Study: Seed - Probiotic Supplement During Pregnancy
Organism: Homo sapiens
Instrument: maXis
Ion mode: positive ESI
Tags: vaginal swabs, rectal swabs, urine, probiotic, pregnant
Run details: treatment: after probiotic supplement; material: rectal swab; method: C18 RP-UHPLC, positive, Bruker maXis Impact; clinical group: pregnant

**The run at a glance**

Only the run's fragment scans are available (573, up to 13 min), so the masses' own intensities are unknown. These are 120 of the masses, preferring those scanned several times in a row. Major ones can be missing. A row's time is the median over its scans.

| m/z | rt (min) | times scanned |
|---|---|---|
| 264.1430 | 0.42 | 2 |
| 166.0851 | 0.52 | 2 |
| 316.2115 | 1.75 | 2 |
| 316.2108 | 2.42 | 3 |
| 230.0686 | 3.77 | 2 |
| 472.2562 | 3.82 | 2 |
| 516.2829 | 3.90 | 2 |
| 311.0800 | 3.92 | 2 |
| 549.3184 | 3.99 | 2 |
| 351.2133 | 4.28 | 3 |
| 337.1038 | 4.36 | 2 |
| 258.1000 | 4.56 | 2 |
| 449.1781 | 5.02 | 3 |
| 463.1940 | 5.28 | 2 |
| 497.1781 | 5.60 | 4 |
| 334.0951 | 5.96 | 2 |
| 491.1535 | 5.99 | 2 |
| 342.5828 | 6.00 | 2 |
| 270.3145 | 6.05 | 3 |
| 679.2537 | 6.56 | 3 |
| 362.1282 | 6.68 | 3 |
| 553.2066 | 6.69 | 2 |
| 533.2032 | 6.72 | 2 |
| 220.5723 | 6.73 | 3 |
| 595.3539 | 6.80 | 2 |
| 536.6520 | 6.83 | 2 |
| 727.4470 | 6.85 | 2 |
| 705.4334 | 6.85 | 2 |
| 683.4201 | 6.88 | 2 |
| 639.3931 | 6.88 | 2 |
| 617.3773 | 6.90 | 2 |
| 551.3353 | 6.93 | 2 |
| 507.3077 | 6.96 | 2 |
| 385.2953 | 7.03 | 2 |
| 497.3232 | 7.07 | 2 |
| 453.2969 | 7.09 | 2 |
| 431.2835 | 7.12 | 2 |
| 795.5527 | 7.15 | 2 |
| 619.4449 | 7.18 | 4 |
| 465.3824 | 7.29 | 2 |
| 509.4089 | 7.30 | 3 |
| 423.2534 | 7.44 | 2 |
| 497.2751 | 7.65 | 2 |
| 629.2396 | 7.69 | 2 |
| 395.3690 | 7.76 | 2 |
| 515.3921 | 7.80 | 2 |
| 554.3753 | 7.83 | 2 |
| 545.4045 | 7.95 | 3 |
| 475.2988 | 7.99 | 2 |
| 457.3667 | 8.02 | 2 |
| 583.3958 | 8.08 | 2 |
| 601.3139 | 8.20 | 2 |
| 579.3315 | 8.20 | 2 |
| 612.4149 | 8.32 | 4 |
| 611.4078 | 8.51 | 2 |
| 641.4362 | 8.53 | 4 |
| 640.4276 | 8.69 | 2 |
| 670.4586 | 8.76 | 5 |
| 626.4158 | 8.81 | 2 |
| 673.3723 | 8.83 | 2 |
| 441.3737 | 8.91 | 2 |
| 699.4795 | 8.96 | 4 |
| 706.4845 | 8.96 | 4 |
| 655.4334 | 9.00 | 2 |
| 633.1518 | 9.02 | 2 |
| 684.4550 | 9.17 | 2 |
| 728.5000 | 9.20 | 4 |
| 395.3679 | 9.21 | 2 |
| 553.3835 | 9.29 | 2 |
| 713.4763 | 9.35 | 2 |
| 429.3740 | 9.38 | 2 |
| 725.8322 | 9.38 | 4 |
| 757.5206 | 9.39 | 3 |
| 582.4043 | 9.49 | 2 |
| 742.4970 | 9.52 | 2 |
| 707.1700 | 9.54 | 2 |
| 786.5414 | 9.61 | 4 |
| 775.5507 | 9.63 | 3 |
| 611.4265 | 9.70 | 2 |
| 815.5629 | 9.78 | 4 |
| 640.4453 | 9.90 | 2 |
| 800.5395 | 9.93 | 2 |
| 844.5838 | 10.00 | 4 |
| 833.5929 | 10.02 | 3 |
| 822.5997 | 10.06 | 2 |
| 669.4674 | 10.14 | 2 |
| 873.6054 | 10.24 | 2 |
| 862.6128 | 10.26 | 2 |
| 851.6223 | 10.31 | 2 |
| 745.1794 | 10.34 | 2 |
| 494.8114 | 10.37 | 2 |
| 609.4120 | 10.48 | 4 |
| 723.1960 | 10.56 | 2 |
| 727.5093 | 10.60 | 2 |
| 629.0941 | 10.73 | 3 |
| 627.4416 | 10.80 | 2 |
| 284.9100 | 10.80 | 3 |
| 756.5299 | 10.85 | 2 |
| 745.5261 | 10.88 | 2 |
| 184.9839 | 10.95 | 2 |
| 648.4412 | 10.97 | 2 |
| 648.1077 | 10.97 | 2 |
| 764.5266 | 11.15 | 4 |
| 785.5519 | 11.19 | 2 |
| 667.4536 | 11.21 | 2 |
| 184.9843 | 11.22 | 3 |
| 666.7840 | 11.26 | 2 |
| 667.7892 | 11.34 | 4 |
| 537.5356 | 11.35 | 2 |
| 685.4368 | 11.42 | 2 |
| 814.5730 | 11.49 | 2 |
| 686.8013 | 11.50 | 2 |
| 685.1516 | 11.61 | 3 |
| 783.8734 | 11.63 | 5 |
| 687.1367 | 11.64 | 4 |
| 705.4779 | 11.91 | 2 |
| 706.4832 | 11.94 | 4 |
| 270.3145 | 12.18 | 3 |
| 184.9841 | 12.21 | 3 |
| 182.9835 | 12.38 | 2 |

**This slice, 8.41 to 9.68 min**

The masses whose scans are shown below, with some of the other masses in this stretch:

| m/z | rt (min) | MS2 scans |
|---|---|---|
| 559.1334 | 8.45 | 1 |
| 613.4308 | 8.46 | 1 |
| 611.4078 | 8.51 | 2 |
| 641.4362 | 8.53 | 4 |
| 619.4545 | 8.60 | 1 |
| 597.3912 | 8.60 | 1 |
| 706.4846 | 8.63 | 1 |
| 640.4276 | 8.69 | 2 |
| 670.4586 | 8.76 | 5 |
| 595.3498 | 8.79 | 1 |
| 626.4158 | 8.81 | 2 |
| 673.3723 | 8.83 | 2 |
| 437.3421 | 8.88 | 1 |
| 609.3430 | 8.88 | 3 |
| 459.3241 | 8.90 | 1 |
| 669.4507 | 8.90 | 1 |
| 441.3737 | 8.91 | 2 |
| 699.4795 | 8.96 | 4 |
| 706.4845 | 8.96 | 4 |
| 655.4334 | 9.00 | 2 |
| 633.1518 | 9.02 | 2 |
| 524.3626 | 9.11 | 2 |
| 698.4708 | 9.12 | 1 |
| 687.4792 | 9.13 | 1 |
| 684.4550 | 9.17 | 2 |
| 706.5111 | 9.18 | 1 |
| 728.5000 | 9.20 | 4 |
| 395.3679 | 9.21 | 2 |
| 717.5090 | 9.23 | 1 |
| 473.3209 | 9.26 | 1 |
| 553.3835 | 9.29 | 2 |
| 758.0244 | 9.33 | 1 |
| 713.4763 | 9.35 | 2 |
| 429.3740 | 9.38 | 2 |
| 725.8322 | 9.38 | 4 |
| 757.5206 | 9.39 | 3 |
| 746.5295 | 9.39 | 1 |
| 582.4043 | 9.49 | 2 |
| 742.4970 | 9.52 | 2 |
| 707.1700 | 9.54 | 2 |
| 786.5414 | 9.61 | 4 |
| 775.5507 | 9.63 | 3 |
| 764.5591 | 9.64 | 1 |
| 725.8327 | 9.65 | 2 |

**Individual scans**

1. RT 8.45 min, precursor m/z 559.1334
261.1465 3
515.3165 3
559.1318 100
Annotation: Likely siloxane background ion. A better scan would help confirm this.

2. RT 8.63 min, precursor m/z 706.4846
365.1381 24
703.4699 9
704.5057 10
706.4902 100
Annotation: Best ion formula, uncertain: C40H69NO7P+. A better scan would help confirm this.

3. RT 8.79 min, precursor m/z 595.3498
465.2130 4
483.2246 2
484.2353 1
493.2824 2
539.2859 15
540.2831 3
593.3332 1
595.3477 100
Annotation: Neutral losses: C4H8 to 539.2859. Candidate ion formulas, none certain: C32H51O10+ 0.16. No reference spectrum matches.

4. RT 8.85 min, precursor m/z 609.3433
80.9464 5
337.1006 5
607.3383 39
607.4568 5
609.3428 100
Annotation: Likely siloxane background ion. A better scan would help confirm this.

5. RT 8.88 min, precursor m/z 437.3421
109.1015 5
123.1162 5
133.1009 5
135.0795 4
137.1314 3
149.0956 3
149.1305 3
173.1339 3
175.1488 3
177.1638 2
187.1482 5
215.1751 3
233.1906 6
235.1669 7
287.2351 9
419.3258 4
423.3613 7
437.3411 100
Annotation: Best ion formula, uncertain: C30H45O2+. A better scan would help confirm this.
Assigned peaks:
- 109.1015 C8H13+
- 123.1162 C9H15+
- 133.1009 C10H13+
- 135.0795 C9H11O+
- 137.1314 C10H17+
- 149.0956 C10H13O+
- 173.1339 C13H17+
- 175.1488 C13H19+
- 177.1638 C13H21+
- 187.1482 C14H19+
- 233.1906 C16H25O+
- 235.1669 C15H23O2+
- 287.2351 C20H31O+ (C10H14O lost)
- 437.3411 precursor

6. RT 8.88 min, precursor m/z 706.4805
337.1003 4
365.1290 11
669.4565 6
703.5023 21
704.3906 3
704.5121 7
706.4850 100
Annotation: Best ion formula, uncertain: C40H69NO7P+. A better scan would help confirm this.

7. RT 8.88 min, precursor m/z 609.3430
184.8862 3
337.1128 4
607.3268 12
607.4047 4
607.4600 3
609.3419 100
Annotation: Likely siloxane background ion. A better scan would help confirm this.

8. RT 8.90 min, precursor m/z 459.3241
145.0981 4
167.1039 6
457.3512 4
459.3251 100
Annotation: Best ion formula, uncertain: C30H44NaO2+. This ion alone may not settle the call.
Assigned peaks:
- 167.1039 C8H16NaO2+
- 459.3251 precursor

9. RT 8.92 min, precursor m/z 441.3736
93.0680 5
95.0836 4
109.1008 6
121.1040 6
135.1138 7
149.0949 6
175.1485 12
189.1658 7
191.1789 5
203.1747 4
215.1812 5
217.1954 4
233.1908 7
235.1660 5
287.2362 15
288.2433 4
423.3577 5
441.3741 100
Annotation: [M+H]+ of C30H48O2; a weak lead is 11-oxo-alpha-amyrin, CC1CCC2(C)CCC3(C)C(=CC(=O)C4C5(C)CCC(O)C(C)(C)C5CCC43C)C2C1C or something close to it. Class: Prenol lipids.
Ranked candidates for C30H48O2 [M+H]+:
- 11-oxo-alpha-amyrin, CC1CCC2(C)CCC3(C)C(=CC(=O)C4C5(C)CCC(O)C(C)(C)C5CCC43C)C2C1C (0.34)
- 11-oxo-beta-amyrin, CC1(C)CCC2(C)CCC3(C)C(=CC(=O)C4C5(C)CCC(O)C(C)(C)C5CCC43C)C2C1 (0.30)
- none of these (0.36)
Assigned peaks:
- 109.1008 C8H13+
- 149.0949 C10H13O+
- 175.1485 C13H19+
- 189.1658 C14H21+
- 191.1789 C14H23+
- 215.1812 C16H23+
- 217.1954 C16H25+
- 233.1908 C16H25O+
- 287.2362 C20H31O+ (C10H18O lost)
- 441.3741 precursor

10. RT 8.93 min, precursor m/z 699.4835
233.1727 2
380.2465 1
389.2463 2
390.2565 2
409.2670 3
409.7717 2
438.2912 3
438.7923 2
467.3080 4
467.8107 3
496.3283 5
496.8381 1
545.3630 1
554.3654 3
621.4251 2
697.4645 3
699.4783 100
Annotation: Best ion formula, uncertain: C40H68NaO8+. A better scan would help confirm this.

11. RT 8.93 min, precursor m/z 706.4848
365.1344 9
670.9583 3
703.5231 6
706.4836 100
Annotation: Best ion formula, uncertain: C40H69NO7P+. A better scan would help confirm this.

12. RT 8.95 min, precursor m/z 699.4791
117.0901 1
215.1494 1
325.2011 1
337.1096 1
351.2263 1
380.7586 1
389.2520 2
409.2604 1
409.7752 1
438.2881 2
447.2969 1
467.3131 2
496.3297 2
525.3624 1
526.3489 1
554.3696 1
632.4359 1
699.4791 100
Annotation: Best ion formula, uncertain: C40H68NaO8+. A better scan would help confirm this.
Assigned peaks:
- 117.0901 C6H13O2+
- 351.2263 C22H32NaO2+
- 467.3131 C28H44NaO4+
- 699.4791 precursor

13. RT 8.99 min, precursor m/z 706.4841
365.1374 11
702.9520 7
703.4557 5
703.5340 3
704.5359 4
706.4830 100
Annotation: Best ion formula, uncertain: C40H69NO7P+. A better scan would help confirm this.

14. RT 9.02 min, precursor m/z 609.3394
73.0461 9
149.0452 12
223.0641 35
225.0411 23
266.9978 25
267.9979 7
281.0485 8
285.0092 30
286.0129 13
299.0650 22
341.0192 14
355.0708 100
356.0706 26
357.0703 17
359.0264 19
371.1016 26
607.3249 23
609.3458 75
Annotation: Likely siloxane background ion.

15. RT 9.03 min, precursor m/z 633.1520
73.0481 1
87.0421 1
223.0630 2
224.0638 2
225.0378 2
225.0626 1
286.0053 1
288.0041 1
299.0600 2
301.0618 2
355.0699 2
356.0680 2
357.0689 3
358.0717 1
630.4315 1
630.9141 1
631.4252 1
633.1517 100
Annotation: Likely siloxane background ion.

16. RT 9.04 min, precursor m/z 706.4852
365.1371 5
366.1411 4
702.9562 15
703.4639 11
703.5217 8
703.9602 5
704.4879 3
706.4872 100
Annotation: Best ion formula, uncertain: C40H69NO7P+. A better scan would help confirm this.

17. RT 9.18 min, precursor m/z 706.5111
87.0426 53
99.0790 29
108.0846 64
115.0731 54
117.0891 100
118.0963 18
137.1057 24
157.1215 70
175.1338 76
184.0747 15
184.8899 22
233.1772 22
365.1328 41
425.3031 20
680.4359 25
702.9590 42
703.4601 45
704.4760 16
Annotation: Small ions: 118.0963 C4H12N3O+, 87.0426 C4H7O2+. No confident formula. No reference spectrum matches.

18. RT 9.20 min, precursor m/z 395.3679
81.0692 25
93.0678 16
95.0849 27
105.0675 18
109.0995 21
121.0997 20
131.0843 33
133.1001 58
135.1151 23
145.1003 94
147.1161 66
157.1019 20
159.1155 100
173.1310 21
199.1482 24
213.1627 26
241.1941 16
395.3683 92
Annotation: Best ion formula, uncertain: C29H47+. Class: Steroids and steroid derivatives.
Ranked candidates:
- Ikshusterol, CCC(CCC(C)C1CCC2C3C(O)C=C4CC(O)CCC4(C)C3CCC12C)C(C)C as [M+H-2H2O]+ (0.19)
- Stigmast-4-ene-3,6-diol, CCC(CCC(C)C1CCC2C3CC(O)C4=CC(O)CCC4(C)C3CCC12C)C(C)C as [M+H-2H2O]+ (0.04)
- CCC(CCC(C)C1CCC2C3C=CC4=CC=CCC4(C)C3CCC12C)C(C)C as [M+H]+ (0.04)
- none of these (0.73)
Assigned peaks:
- 81.0692 C6H9+
- 95.0849 C7H11+
- 109.0995 C8H13+
- 121.0997 C9H13+
- 131.0843 C10H11+
- 133.1001 C10H13+
- 145.1003 C11H13+
- 147.1161 C11H15+
- 157.1019 C12H13+
- 159.1155 C12H15+
- 173.1310 C13H17+
- 199.1482 C15H19+ (C14H28 lost)
- 213.1627 C16H21+ (C13H26 lost)
- 241.1941 C18H25+ (C11H22 lost)
- 395.3683 precursor

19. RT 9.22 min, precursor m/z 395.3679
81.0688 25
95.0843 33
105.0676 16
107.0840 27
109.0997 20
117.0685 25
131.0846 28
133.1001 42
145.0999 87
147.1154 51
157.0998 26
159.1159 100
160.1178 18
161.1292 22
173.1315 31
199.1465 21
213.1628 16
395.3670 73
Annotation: Best ion formula, uncertain: C29H47+. Class: Steroids and steroid derivatives.
Ranked candidates:
- Ikshusterol, CCC(CCC(C)C1CCC2C3C(O)C=C4CC(O)CCC4(C)C3CCC12C)C(C)C as [M+H-2H2O]+ (0.19)
- Stigmast-4-ene-3,6-diol, CCC(CCC(C)C1CCC2C3CC(O)C4=CC(O)CCC4(C)C3CCC12C)C(C)C as [M+H-2H2O]+ (0.04)
- CCC(CCC(C)C1CCC2C3C=CC4=CC=CCC4(C)C3CCC12C)C(C)C as [M+H]+ (0.04)
- none of these (0.73)
Assigned peaks:
- 81.0688 C6H9+
- 95.0843 C7H11+
- 107.0840 C8H11+
- 109.0997 C8H13+
- 117.0685 C9H9+
- 131.0846 C10H11+
- 133.1001 C10H13+
- 145.0999 C11H13+
- 147.1154 C11H15+
- 157.0998 C12H13+
- 159.1159 C12H15+
- 173.1315 C13H17+
- 199.1465 C15H19+ (C14H28 lost)
- 213.1628 C16H21+ (C13H26 lost)
- 395.3670 precursor

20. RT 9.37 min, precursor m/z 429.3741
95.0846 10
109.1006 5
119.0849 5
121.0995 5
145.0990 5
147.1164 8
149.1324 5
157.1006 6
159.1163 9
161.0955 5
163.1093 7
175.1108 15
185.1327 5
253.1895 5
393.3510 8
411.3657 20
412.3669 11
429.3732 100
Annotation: [M+H]+ of C29H48O2; a weak lead is CCC(CCC(C)C1CCC2C3C(=O)C=C4CC(O)CCC4(C)C3CCC12C)C(C)C or something close to it. Class: Steroids and steroid derivatives.
Ranked candidates for C29H48O2 [M+H]+:
- CCC(CCC(C)C1CCC2C3C(=O)C=C4CC(O)CCC4(C)C3CCC12C)C(C)C (0.24)
- 6alpha-hydroxystigmast-4-en-3-one, CCC(CCC(C)C1CCC2C3CC(O)C4=CC(=O)CCC4(C)C3CCC12C)C(C)C (0.10)
- CCC(CCC(C)C1CCC2C3C(C=O)=C4CC(O)CCC4(C)C3CCC12C)C(C)C (0.05)
- none of these (0.61)
Assigned peaks:
- 95.0846 C7H11+
- 109.1006 C8H13+
- 119.0849 C9H11+
- 121.0995 C9H13+
- 147.1164 C11H15+
- 149.1324 C11H17+
- 157.1006 C12H13+
- 159.1163 C12H15+
- 161.0955 C11H13O+
- 175.1108 C12H15O+
- 185.1327 C14H17+
- 393.3510 C29H45+ (2 H2O lost)
- 411.3657 C29H47O+ (H2O lost)
- 429.3732 precursor

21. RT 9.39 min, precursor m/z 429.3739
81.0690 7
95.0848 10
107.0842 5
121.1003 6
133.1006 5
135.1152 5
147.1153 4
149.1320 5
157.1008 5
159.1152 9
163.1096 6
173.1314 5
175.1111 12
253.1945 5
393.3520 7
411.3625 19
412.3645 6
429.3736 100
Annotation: [M+H]+ of C29H48O2; a weak lead is CCC(CCC(C)C1CCC2C3C(=O)C=C4CC(O)CCC4(C)C3CCC12C)C(C)C or something close to it. Class: Steroids and steroid derivatives.
Ranked candidates for C29H48O2 [M+H]+:
- CCC(CCC(C)C1CCC2C3C(=O)C=C4CC(O)CCC4(C)C3CCC12C)C(C)C (0.24)
- 6alpha-hydroxystigmast-4-en-3-one, CCC(CCC(C)C1CCC2C3CC(O)C4=CC(=O)CCC4(C)C3CCC12C)C(C)C (0.10)
- CCC(CCC(C)C1CCC2C3C(C=O)=C4CC(O)CCC4(C)C3CCC12C)C(C)C (0.05)
- none of these (0.61)
Assigned peaks:
- 81.0690 C6H9+
- 95.0848 C7H11+
- 107.0842 C8H11+
- 121.1003 C9H13+
- 133.1006 C10H13+
- 135.1152 C10H15+
- 147.1153 C11H15+
- 149.1320 C11H17+
- 157.1008 C12H13+
- 159.1152 C12H15+
- 173.1314 C13H17+
- 175.1111 C12H15O+
- 393.3520 C29H45+ (2 H2O lost)
- 411.3625 C29H47O+ (H2O lost)
- 429.3736 precursor

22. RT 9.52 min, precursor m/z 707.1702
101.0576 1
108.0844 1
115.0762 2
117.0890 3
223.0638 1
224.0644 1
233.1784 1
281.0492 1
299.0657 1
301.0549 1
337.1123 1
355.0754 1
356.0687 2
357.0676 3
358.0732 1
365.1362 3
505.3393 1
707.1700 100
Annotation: Likely siloxane background ion. A better scan would help confirm this.

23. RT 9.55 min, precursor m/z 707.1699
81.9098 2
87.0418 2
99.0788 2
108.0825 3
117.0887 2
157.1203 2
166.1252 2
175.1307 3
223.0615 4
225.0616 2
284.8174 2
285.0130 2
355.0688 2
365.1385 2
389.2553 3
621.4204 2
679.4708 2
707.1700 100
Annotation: Likely siloxane background ion. A better scan would help confirm this.

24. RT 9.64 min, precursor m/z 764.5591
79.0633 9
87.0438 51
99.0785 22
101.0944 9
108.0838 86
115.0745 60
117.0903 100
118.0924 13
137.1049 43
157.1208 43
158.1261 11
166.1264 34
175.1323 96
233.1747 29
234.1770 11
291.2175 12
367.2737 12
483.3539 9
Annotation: Best ion formula, uncertain: C44H79NO7P+. A better scan would help confirm this.
Assigned peaks:
- 87.0438 C4H7O2+
- 101.0944 C6H13O+
- 115.0745 C6H11O2+
- 117.0903 C6H13O2+
- 157.1208 C9H17O2+
- 175.1323 C9H19O3+
- 233.1747 C12H25O4+

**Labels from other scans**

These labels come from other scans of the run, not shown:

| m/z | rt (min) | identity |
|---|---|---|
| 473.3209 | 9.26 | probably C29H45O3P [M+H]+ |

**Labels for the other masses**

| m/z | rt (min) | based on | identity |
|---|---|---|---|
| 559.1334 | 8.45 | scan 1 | probably a siloxane background ion |
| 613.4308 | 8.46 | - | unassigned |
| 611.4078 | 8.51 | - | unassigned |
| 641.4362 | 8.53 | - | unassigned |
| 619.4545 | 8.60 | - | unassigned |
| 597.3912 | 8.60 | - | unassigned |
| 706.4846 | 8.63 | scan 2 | tentatively C40H69NO7P+ |
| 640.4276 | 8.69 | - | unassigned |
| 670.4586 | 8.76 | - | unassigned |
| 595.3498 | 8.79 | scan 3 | unassigned |
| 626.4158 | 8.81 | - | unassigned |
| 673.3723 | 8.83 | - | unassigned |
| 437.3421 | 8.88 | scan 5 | tentatively C30H45O2+ |
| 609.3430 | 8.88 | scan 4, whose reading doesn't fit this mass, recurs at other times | unassigned (perhaps background, or a peak's tail) |
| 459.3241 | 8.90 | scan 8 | tentatively C30H44NaO2+ |
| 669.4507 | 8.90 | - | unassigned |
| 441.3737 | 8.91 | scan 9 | tentatively 11-oxo-alpha-amyrin or an isomer, C30H48O2 [M+H]+ |
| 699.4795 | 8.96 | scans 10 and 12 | tentatively C40H68NaO8+ |
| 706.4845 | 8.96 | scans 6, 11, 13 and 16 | tentatively C40H69NO7P+ |
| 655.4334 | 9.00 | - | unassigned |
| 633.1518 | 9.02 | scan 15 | probably a siloxane background ion |
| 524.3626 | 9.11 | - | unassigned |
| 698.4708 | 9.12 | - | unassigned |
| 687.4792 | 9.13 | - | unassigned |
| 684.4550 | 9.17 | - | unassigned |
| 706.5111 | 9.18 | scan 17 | unassigned |
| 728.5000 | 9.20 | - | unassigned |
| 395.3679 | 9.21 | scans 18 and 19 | tentatively C29H47+ |
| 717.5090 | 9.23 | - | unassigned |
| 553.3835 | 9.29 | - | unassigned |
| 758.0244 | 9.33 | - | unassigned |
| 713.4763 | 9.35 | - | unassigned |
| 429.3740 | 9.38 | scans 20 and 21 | tentatively CCC(CCC(C)C1CCC2C3C(=O)C=C4CC(O)CCC4(C)C3CCC12C)C(C)C or an isomer, C29H48O2 [M+H]+ |
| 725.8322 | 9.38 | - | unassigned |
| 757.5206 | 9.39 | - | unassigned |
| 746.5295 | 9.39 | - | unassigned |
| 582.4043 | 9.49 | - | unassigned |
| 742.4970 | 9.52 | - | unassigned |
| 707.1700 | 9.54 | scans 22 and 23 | probably a siloxane background ion |
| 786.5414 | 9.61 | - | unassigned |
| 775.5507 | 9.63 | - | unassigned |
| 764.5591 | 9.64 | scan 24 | tentatively C44H79NO7P+ |
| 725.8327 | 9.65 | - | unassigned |